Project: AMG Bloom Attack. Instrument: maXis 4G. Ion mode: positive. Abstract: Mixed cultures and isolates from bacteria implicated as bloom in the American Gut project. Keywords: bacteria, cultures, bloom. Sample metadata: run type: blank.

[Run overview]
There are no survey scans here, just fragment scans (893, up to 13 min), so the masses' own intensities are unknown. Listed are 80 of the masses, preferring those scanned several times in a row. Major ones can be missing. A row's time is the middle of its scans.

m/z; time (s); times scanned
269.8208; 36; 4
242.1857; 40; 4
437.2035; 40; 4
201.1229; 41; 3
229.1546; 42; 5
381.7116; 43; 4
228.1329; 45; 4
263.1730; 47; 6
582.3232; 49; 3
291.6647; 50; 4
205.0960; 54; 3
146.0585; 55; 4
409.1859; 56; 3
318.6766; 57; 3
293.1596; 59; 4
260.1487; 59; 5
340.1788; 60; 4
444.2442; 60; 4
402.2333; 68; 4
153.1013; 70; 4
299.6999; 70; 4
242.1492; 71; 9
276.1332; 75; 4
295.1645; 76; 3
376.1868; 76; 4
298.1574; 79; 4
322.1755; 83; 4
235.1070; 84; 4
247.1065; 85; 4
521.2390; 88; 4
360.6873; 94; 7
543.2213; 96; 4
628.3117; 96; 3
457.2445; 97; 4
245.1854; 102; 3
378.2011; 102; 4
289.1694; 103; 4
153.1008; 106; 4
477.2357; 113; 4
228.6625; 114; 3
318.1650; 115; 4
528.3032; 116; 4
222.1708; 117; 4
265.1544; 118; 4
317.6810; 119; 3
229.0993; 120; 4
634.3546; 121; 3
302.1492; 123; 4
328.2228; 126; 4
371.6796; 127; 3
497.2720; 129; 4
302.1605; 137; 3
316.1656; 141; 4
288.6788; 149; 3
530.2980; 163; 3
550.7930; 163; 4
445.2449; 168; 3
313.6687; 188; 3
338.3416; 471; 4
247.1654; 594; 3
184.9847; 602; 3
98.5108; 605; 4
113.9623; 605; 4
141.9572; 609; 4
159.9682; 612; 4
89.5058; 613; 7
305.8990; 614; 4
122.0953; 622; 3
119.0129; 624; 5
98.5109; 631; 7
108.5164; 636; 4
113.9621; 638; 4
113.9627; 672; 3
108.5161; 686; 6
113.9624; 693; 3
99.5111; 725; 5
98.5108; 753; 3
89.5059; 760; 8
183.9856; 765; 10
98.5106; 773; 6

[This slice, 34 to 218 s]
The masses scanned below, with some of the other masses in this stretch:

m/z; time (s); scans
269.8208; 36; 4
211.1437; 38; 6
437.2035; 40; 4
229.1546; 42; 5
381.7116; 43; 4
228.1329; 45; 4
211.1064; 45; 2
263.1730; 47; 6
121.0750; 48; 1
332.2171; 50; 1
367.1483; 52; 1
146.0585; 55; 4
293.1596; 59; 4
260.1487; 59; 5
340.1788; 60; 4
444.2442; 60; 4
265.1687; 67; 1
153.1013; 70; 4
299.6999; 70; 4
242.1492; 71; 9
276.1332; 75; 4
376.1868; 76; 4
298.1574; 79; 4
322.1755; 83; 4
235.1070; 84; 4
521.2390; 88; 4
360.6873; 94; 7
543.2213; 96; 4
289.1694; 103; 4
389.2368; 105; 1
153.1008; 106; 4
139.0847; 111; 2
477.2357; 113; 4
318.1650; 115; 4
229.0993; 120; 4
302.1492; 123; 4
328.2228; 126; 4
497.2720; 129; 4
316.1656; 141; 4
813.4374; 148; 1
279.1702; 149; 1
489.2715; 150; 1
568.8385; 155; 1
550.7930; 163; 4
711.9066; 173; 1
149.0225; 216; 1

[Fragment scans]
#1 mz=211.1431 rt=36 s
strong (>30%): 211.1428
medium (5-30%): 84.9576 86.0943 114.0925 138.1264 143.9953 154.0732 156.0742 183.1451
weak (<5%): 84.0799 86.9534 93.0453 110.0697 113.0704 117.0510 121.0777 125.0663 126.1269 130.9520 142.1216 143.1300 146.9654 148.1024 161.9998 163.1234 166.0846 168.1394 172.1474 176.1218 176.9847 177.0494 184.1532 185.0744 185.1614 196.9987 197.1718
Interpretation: Losses from the precursor: C2H7N to 166.0846. Ion formula probably C11H19N2O2+. A better scan would help confirm this.

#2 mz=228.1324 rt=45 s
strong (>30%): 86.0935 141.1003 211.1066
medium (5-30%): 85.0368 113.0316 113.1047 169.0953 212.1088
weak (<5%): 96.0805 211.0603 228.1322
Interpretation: Losses from the precursor: NH3 to 211.1066. Likely formula C10H17N3O3 ([M+H]+, ion C10H18N3O3+). A better scan would help confirm this. (p = 0.86).
Possible structures for C10H17N3O3 [M+H]+ (probability): CC(C)CC1NC(=O)C(CC(N)=O)NC1=O 27%; Cordycedipeptide A, CCC(C)C1NC(=O)C(CC(N)=O)NC1=O 11%; none of these 62%

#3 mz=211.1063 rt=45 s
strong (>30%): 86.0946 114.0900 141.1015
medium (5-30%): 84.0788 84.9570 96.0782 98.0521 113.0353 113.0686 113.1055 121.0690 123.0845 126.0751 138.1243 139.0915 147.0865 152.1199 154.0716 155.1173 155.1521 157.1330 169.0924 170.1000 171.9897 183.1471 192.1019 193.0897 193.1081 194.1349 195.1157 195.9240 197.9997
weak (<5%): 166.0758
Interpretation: Comes out with scan 2, and the two masses fit one molecule, C10H17N3O3, as [M+H]+ there and [M+H-NH3]+ here. That would make the ion C10H15N2O3+.
Possible structures for C10H14N2O3 [M+H]+ (probability): 1-acetyl-3-(2-methylpropylidene)piperazine-2,5-dione, CC(=O)N1CC(=O)NC(=CC(C)C)C1=O 11%; none of these 89%

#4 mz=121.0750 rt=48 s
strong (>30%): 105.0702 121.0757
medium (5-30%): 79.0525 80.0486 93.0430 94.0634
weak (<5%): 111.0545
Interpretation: Losses from the precursor: HCN to 94.0634, C2H4 to 93.0430. Ion formula probably C7H9N2+. This ion alone may not settle the call.

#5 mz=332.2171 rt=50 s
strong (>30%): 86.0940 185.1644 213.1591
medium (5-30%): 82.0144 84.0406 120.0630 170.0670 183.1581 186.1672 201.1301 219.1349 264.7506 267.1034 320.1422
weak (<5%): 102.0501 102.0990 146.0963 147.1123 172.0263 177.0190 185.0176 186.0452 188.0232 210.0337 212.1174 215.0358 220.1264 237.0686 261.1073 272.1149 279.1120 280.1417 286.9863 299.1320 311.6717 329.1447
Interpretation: Likely formula C15H29N3O5 ([M+H]+, ion C15H30N3O5+). (p = 0.81).
Possible structures for C15H29N3O5 [M+H]+ (probability): Leu-Val-Thr, CC(C)CC(N)C(=O)NC(C(=O)NC(C(=O)O)C(C)O)C(C)C 15%; Ile-Val-Thr, CCC(C)C(N)C(=O)NC(C(=O)NC(C(=O)O)C(C)O)C(C)C 8%; none of these 77%

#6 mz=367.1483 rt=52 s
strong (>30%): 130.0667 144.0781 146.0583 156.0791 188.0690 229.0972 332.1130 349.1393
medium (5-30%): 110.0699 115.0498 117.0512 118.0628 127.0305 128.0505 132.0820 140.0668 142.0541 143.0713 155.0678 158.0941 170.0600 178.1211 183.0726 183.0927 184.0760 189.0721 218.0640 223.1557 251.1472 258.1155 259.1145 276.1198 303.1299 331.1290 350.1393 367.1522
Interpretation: Losses from the precursor: H2O to 349.1393, CH2O2 + H2O to 303.1299. Fragments: 349.1393 C17H21N2O6+, 229.0972 C13H13N2O2+, 188.0690 C11H10NO2+, 146.0583 C9H8NO+. [M+H]+ of C17H22N2O7; a weak lead is 1-beta-D-Glucopyranosyl-L-tryptophan, NC(Cc1cn(C2OC(CO)C(O)C(O)C2O)c2ccccc12)C(=O)O or something close to it. (p = 0.66).
Possible structures for C17H22N2O7 [M+H]+ (probability): 1-beta-D-Glucopyranosyl-L-tryptophan, NC(Cc1cn(C2OC(CO)C(O)C(O)C2O)c2ccccc12)C(=O)O 16%; Tryptophan 2-C-mannoside, NC(Cc1c(C2OC(CO)C(O)C(O)C2O)[nH]c2ccccc12)C(=O)O 4%; none of these 80%

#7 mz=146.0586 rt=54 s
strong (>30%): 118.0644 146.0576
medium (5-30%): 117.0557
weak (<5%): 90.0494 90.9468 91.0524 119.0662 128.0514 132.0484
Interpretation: Losses from the precursor: CO to 118.0644. Candidate ion formulas, none certain: C9H8NO+, score 0.90. Assuming C9H8NO+: fragment formulas: 118.0644 C8H8N+, 91.0524 C7H7+. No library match.

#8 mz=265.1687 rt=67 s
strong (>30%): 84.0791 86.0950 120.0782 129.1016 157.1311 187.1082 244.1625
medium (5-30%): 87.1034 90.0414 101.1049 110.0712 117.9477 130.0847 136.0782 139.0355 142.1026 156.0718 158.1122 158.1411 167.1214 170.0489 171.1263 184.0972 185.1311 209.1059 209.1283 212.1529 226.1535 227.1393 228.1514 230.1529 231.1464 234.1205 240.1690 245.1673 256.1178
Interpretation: Losses from the precursor: C4H8 to 209.1059. Ion formula probably C16H22N2Na+. This ion alone may not settle the call. Some main peaks are unassigned, so the spectrum may be mixed.

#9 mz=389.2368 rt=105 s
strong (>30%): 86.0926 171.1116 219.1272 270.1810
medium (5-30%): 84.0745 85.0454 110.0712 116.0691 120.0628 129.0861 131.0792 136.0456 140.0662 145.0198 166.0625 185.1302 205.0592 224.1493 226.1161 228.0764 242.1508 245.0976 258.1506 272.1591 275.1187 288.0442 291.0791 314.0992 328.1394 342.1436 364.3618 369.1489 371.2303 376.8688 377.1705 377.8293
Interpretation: Likely formula C17H32N4O6 ([M+H]+, ion C17H33N4O6+). A better scan would help confirm this. (p = 0.87)

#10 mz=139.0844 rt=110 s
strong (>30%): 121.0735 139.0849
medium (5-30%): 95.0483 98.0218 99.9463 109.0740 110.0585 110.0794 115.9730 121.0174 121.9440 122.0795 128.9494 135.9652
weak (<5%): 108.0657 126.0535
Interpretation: Losses from the precursor: H2O to 121.0735, CH2O to 109.0740. No formula scored well. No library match.

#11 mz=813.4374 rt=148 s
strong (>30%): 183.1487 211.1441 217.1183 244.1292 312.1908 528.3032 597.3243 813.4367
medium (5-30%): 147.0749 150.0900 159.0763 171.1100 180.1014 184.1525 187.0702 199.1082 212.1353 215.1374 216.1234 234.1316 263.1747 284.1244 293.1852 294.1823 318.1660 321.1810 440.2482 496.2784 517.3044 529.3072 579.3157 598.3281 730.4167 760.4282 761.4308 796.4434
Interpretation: Assigned product ions: 211.1441 C11H19N2O2+, 183.1487 C10H19N2O+, 180.1014 C10H14NO2+. Likely formula C36H60N8O13 ([M+H]+, ion C36H61N8O13+). (p = 0.84)

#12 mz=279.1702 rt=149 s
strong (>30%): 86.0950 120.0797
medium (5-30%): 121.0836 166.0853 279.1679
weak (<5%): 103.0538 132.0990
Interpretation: Likely H-Ile-Phe, CCC(C)C(N)C(=O)NC(Cc1ccccc1)C(=O)O or a close isomer (C15H22N2O3, [M+H]+). (p = 0.73).
Possible structures for C15H22N2O3 [M+H]+ (probability): H-Ile-Phe, CCC(C)C(N)C(=O)NC(Cc1ccccc1)C(=O)O 35%; H-Leu-Phe-OH, CC(C)CC(N)C(=O)NC(Cc1ccccc1)C(=O)O 22%; none of these 43%

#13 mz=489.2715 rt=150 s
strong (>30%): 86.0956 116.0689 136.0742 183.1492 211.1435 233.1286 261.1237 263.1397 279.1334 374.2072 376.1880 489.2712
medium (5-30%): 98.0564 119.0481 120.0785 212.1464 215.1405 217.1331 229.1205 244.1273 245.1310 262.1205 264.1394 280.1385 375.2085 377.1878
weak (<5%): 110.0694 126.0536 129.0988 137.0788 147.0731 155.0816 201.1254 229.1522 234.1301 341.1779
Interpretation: [M+H]+ of C25H36N4O6; a weak lead is CC(C)CC(N)C(=O)N1CCCC1C(=O)NC(Cc1ccc(O)cc1)C(=O)N1CCCC1C(=O)O or something close to it. (p = 0.52).
Possible structures for C25H36N4O6 [M+H]+ (probability): CC(C)CC(N)C(=O)N1CCCC1C(=O)NC(Cc1ccc(O)cc1)C(=O)N1CCCC1C(=O)O 34%; CCC(C)C(N)C(=O)N1CCCC1C(=O)NC(Cc1ccc(O)cc1)C(=O)N1CCCC1C(=O)O (in silico) 6%; none of these 60%

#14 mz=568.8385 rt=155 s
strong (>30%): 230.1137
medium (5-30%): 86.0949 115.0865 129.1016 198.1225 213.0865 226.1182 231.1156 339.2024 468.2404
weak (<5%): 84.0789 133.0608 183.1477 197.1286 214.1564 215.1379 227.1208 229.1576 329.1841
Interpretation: By mass alone: 115.0865 C5H11N2O+, 86.0949 C5H12N+. No formula scored well. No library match.

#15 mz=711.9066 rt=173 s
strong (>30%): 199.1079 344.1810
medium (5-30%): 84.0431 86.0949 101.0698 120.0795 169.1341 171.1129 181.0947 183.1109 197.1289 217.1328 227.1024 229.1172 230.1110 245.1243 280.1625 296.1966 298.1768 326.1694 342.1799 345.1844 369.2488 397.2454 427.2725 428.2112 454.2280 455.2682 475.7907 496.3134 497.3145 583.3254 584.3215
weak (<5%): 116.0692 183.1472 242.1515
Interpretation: By mass alone: 101.0698 C4H9N2O+, 86.0949 C5H12N+. No formula scored well. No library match.

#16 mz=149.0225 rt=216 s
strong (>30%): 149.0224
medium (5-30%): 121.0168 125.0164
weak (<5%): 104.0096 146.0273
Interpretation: Ion formula probably C8H5O3+. May be an in-source fragment.

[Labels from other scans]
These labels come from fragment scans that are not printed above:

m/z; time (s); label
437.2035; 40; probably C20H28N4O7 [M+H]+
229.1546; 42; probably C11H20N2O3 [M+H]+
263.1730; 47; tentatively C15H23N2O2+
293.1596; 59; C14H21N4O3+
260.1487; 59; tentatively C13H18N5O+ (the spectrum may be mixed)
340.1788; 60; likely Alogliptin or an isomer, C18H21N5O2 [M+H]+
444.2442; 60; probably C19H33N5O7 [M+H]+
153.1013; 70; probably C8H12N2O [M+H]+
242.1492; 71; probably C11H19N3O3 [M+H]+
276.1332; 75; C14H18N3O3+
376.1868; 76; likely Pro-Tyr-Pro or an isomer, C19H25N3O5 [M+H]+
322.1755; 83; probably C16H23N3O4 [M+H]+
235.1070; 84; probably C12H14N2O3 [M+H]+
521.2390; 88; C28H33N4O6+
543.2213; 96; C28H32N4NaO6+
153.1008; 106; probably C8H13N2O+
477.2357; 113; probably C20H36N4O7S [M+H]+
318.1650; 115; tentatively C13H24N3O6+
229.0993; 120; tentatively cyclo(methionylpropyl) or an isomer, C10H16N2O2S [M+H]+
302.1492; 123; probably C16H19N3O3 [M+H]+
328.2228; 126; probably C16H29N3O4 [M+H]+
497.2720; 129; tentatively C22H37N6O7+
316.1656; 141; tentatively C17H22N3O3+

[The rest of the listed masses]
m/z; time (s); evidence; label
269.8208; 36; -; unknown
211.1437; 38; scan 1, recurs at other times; tentatively C11H19N2O2+ (perhaps background, or a peak's tail)
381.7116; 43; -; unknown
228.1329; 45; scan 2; probably C10H17N3O3 [M+H]+
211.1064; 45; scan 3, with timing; probably [M+H-NH3]+ of the molecule that gives 228.1329 (C10H17N3O3)
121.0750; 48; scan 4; tentatively C7H9N2+
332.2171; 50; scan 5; probably C15H29N3O5 [M+H]+
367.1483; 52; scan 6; tentatively 1-beta-D-Glucopyranosyl-L-tryptophan or an isomer, C17H22N2O7 [M+H]+
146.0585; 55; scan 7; unknown
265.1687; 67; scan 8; tentatively C16H22N2Na+ (the spectrum may be mixed)
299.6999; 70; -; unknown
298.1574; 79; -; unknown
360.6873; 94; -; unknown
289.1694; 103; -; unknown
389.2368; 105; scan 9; probably C17H32N4O6 [M+H]+
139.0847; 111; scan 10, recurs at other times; unknown (perhaps background, or a peak's tail)
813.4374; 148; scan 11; probably C36H60N8O13 [M+H]+
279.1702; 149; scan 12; likely H-Ile-Phe or an isomer, C15H22N2O3 [M+H]+
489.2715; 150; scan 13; tentatively CC(C)CC(N)C(=O)N1CCCC1C(=O)NC(Cc1ccc(O)cc1)C(=O)N1CCCC1C(=O)O or an isomer, C25H36N4O6 [M+H]+
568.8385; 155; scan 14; unknown
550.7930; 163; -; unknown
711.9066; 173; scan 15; unknown
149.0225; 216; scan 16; tentatively C8H5O3+

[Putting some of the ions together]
- At 45 s, 2 masses probably come from one molecule, C10H17N3O3: 228.1329 [M+H]+ and 211.1064 [M+H-NH3]+.